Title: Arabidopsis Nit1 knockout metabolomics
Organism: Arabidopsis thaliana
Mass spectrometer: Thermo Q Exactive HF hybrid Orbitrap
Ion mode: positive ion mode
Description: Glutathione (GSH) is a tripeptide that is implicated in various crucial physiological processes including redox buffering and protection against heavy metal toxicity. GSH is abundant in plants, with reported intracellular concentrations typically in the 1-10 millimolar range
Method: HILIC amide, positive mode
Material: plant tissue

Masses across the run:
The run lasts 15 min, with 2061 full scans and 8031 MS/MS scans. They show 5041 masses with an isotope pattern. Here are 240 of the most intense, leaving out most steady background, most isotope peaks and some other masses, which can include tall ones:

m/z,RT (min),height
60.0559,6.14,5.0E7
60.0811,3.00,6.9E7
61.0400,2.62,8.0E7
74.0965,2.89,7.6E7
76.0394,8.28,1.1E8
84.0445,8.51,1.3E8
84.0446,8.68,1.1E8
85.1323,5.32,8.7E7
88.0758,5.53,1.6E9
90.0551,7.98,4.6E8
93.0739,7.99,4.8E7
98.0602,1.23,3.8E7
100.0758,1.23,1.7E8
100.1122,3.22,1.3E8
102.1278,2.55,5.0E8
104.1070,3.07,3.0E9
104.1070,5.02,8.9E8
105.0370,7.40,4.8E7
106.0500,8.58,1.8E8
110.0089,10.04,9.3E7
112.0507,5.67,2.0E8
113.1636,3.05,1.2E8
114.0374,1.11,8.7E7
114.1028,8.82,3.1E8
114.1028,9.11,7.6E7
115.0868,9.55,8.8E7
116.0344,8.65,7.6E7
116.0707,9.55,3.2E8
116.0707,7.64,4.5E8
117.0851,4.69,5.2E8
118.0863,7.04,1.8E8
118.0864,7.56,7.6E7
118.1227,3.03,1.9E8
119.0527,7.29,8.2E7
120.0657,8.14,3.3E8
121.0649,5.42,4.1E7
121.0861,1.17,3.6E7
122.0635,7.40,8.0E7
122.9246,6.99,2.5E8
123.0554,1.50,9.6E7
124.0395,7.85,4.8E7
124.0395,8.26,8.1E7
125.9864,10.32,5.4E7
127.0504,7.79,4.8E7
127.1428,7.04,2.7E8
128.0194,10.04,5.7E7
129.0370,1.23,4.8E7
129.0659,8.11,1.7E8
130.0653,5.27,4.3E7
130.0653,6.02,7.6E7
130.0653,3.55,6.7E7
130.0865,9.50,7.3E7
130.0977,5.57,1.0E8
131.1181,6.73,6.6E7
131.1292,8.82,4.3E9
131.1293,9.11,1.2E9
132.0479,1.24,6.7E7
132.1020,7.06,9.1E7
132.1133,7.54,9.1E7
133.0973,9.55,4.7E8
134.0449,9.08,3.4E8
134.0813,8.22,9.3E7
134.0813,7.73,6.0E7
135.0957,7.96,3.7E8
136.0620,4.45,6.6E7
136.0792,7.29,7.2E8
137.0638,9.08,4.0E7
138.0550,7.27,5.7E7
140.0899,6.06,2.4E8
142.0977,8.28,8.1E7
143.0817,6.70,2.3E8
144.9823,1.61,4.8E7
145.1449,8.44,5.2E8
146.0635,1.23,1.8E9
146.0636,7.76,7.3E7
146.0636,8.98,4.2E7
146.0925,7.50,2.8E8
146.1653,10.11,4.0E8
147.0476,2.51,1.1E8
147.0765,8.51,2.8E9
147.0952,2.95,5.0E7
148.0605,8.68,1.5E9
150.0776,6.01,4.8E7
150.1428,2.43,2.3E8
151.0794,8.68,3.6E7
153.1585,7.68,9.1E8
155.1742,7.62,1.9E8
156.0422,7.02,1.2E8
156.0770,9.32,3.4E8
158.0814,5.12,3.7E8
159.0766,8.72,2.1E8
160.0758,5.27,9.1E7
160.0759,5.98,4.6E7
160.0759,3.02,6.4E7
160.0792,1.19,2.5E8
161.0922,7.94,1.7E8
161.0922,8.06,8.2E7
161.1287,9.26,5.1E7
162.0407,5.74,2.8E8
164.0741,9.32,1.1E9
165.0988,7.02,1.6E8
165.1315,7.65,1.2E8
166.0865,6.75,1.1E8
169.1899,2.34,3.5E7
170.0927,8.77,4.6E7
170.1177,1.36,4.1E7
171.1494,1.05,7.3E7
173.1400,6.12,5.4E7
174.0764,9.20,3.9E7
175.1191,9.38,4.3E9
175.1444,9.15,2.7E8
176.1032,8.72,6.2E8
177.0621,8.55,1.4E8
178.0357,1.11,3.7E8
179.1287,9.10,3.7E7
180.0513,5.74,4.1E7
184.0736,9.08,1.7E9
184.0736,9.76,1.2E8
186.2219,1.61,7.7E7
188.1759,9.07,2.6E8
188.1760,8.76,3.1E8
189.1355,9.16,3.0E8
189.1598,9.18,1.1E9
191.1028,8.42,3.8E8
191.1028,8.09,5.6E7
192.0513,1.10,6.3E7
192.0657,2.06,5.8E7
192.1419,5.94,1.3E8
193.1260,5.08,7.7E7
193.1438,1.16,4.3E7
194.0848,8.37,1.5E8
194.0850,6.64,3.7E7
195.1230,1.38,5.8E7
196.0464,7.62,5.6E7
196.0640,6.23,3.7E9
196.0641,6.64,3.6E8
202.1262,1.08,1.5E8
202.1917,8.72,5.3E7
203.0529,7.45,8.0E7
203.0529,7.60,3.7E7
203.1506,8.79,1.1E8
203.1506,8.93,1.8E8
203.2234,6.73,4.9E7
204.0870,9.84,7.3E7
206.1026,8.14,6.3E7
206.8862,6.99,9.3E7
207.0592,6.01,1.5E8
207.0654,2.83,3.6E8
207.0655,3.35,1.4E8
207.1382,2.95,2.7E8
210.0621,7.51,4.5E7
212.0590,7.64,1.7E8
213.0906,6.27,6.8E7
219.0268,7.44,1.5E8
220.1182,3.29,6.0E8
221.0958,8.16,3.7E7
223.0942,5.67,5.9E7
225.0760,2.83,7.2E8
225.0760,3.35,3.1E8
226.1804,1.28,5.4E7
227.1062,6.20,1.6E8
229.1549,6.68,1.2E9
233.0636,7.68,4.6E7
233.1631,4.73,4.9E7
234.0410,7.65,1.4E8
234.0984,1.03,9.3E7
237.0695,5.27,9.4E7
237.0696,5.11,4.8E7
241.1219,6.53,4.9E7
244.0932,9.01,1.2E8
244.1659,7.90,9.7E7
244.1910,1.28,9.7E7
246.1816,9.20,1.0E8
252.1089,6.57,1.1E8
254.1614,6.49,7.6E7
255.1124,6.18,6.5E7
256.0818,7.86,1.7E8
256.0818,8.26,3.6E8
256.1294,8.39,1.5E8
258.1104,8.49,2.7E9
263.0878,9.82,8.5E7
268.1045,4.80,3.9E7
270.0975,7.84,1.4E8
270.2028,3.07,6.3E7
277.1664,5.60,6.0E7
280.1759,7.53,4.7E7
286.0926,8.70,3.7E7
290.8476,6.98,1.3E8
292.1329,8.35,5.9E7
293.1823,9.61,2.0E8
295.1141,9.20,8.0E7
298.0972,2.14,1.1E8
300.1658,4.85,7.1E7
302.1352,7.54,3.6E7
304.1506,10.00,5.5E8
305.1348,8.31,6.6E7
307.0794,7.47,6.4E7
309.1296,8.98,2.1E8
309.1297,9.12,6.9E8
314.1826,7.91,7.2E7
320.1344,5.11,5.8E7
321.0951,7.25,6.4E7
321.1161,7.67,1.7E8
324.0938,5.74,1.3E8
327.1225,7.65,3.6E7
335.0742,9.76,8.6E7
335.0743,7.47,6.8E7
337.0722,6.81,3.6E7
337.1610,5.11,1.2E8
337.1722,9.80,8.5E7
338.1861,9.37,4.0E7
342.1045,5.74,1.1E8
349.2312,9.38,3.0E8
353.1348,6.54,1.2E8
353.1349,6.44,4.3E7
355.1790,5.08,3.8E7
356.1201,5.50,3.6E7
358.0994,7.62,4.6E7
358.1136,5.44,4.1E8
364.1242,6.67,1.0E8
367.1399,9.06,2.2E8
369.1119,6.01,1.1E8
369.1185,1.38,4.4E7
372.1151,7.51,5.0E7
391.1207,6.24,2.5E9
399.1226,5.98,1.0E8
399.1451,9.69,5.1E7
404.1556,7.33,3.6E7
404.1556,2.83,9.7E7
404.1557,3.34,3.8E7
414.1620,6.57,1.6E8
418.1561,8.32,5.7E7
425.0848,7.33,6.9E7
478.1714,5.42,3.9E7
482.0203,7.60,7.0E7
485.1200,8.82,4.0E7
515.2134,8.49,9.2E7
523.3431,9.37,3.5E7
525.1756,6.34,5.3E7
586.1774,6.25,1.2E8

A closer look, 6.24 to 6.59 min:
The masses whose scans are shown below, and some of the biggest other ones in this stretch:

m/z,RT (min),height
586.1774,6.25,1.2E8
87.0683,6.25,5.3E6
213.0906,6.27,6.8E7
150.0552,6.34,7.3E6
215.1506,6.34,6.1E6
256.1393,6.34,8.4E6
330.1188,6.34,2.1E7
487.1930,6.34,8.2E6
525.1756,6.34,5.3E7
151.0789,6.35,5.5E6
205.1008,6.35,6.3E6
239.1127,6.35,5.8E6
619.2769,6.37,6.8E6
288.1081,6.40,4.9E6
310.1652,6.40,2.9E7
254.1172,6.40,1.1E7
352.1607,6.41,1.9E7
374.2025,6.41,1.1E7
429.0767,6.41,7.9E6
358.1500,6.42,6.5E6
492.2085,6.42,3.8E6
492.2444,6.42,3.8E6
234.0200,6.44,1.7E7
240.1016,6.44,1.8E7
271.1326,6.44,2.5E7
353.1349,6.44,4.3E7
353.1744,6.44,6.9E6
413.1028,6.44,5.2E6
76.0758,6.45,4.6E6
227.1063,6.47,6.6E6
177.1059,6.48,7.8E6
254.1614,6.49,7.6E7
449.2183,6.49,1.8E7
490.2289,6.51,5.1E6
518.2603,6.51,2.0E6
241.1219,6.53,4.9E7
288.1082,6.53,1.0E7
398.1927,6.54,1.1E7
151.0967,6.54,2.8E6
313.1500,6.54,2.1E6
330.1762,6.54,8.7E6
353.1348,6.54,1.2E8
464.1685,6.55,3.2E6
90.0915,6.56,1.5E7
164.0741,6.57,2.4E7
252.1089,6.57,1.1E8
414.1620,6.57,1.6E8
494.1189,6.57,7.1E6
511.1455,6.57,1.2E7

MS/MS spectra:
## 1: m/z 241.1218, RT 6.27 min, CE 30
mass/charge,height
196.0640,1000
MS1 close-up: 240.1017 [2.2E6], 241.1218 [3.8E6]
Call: The ion is C8H21N2O4S+. A better scan would help confirm this.
Annotated peaks: 196.0640: C6H14NO4S+ (C2H7N lost)

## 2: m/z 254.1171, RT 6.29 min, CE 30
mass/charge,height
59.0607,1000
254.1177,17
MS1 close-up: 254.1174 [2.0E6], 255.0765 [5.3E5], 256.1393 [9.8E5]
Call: Tentative composition C8H20N3O4S+. A better scan would help confirm this.
Annotated peaks: 59.0607: C2H7N2+ (C6H13NO4S lost); 254.1177: precursor

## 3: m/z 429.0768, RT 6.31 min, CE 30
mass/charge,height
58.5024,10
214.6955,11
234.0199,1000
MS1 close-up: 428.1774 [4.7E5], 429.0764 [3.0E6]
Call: Tentative composition C12H26KN2O8S2+. This ion alone may not settle the call.
Annotated peaks: 234.0199: C6H13KNO4S+ (C6H13NO4S lost)

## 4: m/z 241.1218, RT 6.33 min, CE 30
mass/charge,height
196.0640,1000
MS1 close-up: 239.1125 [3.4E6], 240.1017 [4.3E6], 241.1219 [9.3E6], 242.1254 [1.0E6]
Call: The ion is C8H21N2O4S+. A better scan would help confirm this.
Annotated peaks: 196.0640: C6H14NO4S+ (C2H7N lost)

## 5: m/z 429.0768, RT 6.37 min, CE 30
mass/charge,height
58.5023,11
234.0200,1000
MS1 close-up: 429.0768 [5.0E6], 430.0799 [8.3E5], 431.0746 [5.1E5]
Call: Tentative composition C12H26KN2O8S2+. This ion alone may not settle the call.
Annotated peaks: 234.0200: C6H13KNO4S+ (C6H13NO4S lost)

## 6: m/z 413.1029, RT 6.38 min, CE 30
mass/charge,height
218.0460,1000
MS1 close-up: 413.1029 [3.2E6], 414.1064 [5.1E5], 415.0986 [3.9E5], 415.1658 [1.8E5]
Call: [2M+Na]+ of C6H13NO4S; probably MES, O=S(=O)(O)CCN1CCOCC1 or a near isomer. This ion alone may not settle the call.

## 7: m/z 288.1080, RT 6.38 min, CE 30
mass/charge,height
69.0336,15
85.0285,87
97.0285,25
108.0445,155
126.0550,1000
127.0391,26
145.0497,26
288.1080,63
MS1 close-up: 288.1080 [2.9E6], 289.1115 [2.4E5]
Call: C12H18NO7+; most likely C12H17NO7 as [M+H]+. No structure assigned.
Annotated peaks: 85.0285: C4H5O2+; 108.0445: C6H6NO+ (C6H12O6 lost); 126.0550: C6H8NO2+ (C6H10O5 lost); 288.1080: precursor

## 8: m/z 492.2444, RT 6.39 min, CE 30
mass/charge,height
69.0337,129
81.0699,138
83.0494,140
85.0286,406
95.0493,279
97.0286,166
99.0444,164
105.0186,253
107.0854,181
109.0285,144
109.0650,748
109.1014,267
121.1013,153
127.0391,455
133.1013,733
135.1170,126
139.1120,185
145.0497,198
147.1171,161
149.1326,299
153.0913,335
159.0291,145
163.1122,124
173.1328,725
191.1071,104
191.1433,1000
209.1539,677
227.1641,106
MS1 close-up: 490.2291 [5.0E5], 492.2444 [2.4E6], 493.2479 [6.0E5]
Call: C22H38NO11+; most likely C22H34O11 as [M+NH4]+. No structure assigned.
Annotated peaks: 69.0337: C4H5O+; 81.0699: C6H9+; 83.0494: C5H7O+; 85.0286: C4H5O2+; 95.0493: C6H7O+; 97.0286: C5H5O2+; 99.0444: C5H7O2+; 105.0186: C3H5O4+; 107.0854: C8H11+; 109.0285: C6H5O2+; 109.0650: C7H9O+; 109.1014: C8H13+; 121.1013: C9H13+; 127.0391: C6H7O3+; 133.1013: C10H13+; 135.1170: C10H15+; 139.1120: C9H15O+; 145.0497: C6H9O4+; 147.1171: C11H15+; 149.1326: C11H17+; 153.0913: C9H13O2+; 159.0291: C6H7O5+; 163.1122: C11H15O+; 173.1328: C13H17+; 191.1071: C12H15O2+; 191.1433: C13H19O+; 209.1539: C13H21O2+; 227.1641: C13H23O3+

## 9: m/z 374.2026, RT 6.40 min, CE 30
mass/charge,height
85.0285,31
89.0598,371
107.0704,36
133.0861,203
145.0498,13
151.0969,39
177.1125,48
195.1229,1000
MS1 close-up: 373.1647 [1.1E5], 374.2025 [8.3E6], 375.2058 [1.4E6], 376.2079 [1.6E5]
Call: [M+NH4]+ of C14H28O10; a weak lead is OCCOCCOCCOCCOC1OC(CO)C(O)C(O)C1O or something close to it. Class: Organooxygen compounds.
Annotated peaks: 89.0598: C4H9O2+; 133.0861: C6H13O3+; 177.1125: C8H17O4+ (C6H15NO6 lost); 195.1229: C8H19O5+ (C6H13NO5 lost)

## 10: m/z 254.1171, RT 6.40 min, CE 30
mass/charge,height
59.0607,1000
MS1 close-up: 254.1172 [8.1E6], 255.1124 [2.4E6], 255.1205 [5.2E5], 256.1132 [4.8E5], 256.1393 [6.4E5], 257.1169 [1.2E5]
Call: Tentative composition C8H20N3O4S+. A better scan would help confirm this.
Annotated peaks: 59.0607: C2H7N2+ (C6H13NO4S lost)

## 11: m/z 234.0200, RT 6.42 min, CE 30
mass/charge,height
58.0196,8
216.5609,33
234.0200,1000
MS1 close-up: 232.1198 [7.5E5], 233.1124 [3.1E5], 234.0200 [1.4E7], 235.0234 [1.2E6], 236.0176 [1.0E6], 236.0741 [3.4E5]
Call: Appears at about the same time as scan 6, and the two masses fit one molecule, C6H13NO4S, as [2M+Na]+ there and [M+K]+ here. The ion is then C6H13KNO4S+.

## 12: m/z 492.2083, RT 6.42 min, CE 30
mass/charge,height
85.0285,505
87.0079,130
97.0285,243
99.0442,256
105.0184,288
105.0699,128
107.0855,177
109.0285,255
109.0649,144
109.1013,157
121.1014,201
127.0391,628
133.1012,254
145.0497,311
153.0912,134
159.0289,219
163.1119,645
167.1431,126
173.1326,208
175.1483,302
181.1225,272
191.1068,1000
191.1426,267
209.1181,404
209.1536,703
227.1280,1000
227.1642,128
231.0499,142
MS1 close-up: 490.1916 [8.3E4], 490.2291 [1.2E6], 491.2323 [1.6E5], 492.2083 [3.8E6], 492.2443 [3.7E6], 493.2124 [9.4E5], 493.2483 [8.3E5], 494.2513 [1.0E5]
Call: C21H34NO12+; most likely C21H30O12 as [M+NH4]+. No structure assigned.
Annotated peaks: 85.0285: C4H5O2+; 87.0079: C3H3O3+; 97.0285: C5H5O2+; 99.0442: C5H7O2+; 105.0184: C3H5O4+; 105.0699: C8H9+; 107.0855: C8H11+; 109.0285: C6H5O2+; 109.0649: C7H9O+; 109.1013: C8H13+; 121.1014: C9H13+; 127.0391: C6H7O3+; 133.1012: C10H13+; 145.0497: C6H9O4+; 153.0912: C9H13O2+; 159.0289: C6H7O5+; 163.1119: C11H15O+; 167.1431: C11H19O+; 173.1326: C13H17+; 175.1483: C13H19+; 181.1225: C11H17O2+; 191.1068: C12H15O2+; 191.1426: C13H19O+; 209.1181: C12H17O3+; 209.1536: C13H21O2+; 227.1280: C12H19O4+; 227.1642: C13H23O3+; 231.0499: C9H11O7+

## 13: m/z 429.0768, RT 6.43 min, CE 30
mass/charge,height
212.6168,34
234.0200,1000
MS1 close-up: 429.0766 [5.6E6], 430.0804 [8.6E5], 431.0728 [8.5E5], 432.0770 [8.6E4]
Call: Appears at about the same time as scan 6, and the two masses fit one molecule, C6H13NO4S, as [2M+Na]+ there and [2M+K]+ here. The ion is then C12H26KN2O8S2+.
Annotated peaks: 234.0200: C6H13KNO4S+ (C6H13NO4S lost)

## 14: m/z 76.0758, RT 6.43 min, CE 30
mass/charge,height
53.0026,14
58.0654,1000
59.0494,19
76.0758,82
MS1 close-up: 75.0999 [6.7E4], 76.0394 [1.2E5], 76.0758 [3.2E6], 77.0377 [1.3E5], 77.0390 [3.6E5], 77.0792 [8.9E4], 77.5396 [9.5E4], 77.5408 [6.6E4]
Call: [M+H]+ of C3H9NO, probably 1-Amino-2-propanol, CC(O)CN. Class: Organonitrogen compounds.
Annotated peaks: 58.0654: C3H8N+ (H2O lost); 76.0758: precursor
Ranked candidates for C3H9NO [M+H]+: 1-Amino-2-propanol, CC(O)CN, p=0.73; 3-Amino-1-propanol, NCCCO, p=0.08; Alaninol, CC(N)CO, p=0.06; none of these, p=0.13

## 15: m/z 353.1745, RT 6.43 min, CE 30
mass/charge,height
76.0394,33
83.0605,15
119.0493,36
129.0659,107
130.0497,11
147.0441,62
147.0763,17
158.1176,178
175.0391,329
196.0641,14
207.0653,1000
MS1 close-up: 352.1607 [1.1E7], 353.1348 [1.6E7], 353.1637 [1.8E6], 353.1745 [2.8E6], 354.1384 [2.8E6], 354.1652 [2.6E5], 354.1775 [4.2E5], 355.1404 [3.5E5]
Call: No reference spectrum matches. Formula candidates: C14H29N2O6S+, score 0.26. Fragments with one fitting formula: 158.1176 C8H16NO2+, 129.0659 C5H9N2O2+. The spectrum may be mixed.

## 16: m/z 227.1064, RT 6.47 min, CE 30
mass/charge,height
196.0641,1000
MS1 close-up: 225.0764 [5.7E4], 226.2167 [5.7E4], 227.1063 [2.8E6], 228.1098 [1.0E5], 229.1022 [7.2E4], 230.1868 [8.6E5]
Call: Tentative composition C7H19N2O4S+. This ion alone may not settle the call.
Annotated peaks: 196.0641: C6H14NO4S+ (CH5N lost)

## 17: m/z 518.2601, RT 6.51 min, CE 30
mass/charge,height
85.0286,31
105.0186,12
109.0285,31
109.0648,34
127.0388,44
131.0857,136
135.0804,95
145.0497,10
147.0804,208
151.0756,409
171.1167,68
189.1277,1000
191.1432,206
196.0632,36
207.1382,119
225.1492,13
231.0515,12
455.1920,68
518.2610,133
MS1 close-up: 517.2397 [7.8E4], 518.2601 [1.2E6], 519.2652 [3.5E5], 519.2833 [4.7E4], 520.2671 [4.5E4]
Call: C24H40NO11+; most likely C24H36O11 as [M+NH4]+. No structure assigned.
Annotated peaks: 127.0388: C6H7O3+; 131.0857: C10H11+; 135.0804: C9H11O+; 147.0804: C10H11O+; 151.0756: C9H11O2+; 171.1167: C13H15+; 189.1277: C13H17O+; 191.1432: C13H19O+; 207.1382: C13H19O2+; 455.1920: C22H31O10+; 518.2610: precursor

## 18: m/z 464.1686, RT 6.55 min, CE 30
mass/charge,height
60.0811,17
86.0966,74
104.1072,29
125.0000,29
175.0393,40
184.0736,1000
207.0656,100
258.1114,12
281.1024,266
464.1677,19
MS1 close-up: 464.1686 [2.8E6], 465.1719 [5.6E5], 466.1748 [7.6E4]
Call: C19H31NO10P+; most likely C19H30NO10P as [M+H]+. No structure assigned. Class: Glycerophospholipids.
Annotated peaks: 86.0966: C5H12N+; 184.0736: C5H15NO4P+; 207.0656: C11H11O4+; 281.1024: C14H17O6+ (C5H14NO4P lost); 464.1677: precursor
Ranked candidates for C19H30NO10P [M+H]+: COc1cc(C=CC(=O)OC(CO)COP(=O)([O-])OCC[N+](C)(C)C)cc(OC)c1O (in silico), p=0.12; COc1cc(C=CC(=O)OCC(O)COP(=O)([O-])OCC[N+](C)(C)C)cc(OC)c1O (in silico), p=0.08; none of these, p=0.80

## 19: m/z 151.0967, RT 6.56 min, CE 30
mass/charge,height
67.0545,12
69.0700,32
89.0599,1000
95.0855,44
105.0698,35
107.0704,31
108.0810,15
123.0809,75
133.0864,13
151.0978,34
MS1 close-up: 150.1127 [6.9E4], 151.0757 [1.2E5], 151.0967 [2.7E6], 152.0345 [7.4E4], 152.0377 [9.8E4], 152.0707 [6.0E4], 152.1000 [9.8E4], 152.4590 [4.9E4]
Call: The ion is C6H15O4+.
Annotated peaks: 89.0599: C4H9O2+ (C2H6O2 lost); 151.0978: precursor

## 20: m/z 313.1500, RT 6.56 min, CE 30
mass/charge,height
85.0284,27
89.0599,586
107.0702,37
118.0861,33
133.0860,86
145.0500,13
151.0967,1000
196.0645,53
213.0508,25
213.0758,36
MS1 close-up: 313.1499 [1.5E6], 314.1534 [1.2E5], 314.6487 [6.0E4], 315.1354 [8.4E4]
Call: C12H25O9+; most likely C12H24O9 as [M+H]+. No structure assigned.
Annotated peaks: 89.0599: C4H9O2+; 133.0860: C6H13O3+ (C6H12O6 lost); 151.0967: C6H15O4+ (C6H10O5 lost)
Ranked candidates for C12H24O9 [M+H]+: OCCOCCOCCOC1OC(CO)C(O)C(O)C1O (in silico), p=0.20; none of these, p=0.80

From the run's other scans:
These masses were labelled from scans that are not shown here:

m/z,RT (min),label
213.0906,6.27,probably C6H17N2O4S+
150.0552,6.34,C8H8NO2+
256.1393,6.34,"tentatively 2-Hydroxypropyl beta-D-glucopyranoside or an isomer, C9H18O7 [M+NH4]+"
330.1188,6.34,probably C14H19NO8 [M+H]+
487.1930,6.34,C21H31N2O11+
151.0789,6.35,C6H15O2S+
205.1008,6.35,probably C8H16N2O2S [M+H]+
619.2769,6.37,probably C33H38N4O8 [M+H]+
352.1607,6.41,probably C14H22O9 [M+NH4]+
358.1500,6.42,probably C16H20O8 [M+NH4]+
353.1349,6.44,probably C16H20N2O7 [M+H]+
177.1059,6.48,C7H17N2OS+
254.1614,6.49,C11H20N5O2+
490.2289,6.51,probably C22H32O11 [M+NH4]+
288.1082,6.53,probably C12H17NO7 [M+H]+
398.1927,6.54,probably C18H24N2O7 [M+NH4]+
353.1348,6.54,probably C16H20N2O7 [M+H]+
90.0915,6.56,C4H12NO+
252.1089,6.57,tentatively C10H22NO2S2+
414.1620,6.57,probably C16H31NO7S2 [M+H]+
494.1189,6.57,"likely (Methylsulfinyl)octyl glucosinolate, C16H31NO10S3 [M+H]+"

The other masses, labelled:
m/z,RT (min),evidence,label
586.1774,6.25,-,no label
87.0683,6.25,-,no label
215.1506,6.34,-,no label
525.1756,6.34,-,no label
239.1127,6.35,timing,probably [M+H]+ of the molecule that gives 256.1393 (tentatively 2-Hydroxypropyl beta-D-glucopyranoside or an isomer)
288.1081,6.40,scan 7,probably C12H17NO7 [M+H]+
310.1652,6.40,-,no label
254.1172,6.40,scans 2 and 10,tentatively C8H20N3O4S+
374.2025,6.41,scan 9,"tentatively OCCOCCOCCOCCOC1OC(CO)C(O)C(O)C1O or an isomer, C14H28O10 [M+NH4]+, usually a lab contaminant"
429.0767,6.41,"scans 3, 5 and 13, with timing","probably [2M+K]+ of the molecule that gives 413.1028 (likely MES or an isomer), usually a lab contaminant"
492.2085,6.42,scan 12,probably C21H30O12 [M+NH4]+
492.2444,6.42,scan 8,probably C22H34O11 [M+NH4]+
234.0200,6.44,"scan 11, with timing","probably [M+K]+ of the molecule that gives 413.1028 (likely MES or an isomer), usually a lab contaminant"
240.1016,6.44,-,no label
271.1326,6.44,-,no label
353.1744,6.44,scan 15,no label
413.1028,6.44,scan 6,"likely MES or an isomer, C6H13NO4S [2M+Na]+, usually a lab contaminant"
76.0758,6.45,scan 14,"likely 1-Amino-2-propanol, C3H9NO [M+H]+"
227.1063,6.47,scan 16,tentatively C7H19N2O4S+
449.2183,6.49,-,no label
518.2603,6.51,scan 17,probably C24H36O11 [M+NH4]+
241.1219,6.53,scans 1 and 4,probably C8H21N2O4S+
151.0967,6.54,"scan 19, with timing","C6H15O4+, probably an in-source fragment of the molecule that gives 313.1500 (C12H24O9)"
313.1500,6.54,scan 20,probably C12H24O9 [M+H]+
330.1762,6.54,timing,probably [M+NH4]+ of the molecule that gives 313.1500 (C12H24O9)
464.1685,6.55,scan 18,probably C19H30NO10P [M+H]+
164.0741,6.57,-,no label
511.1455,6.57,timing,probably [M+NH4]+ of the molecule that gives 494.1189 (likely (Methylsulfinyl)octyl glucosinolate)

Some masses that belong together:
- At 6.34 min, 2 masses probably come from one molecule, tentatively 2-Hydroxypropyl beta-D-glucopyranoside or an isomer (C9H18O7): 256.1393 [M+NH4]+ and 239.1127 [M+H]+.
- At 6.44 min, 3 masses probably come from one molecule, likely MES or an isomer (C6H13NO4S), usually a lab contaminant: 413.1028 [2M+Na]+, 234.0200 [M+K]+ and 429.0767 [2M+K]+.
- At 6.54 min, 3 masses probably come from one molecule, C12H24O9: 313.1500 [M+H]+, 330.1762 [M+NH4]+ and 151.0967 fragment.
- At 6.57 min, 2 masses probably come from one molecule, likely (Methylsulfinyl)octyl glucosinolate (C16H31NO10S3): 494.1189 [M+H]+ and 511.1455 [M+NH4]+.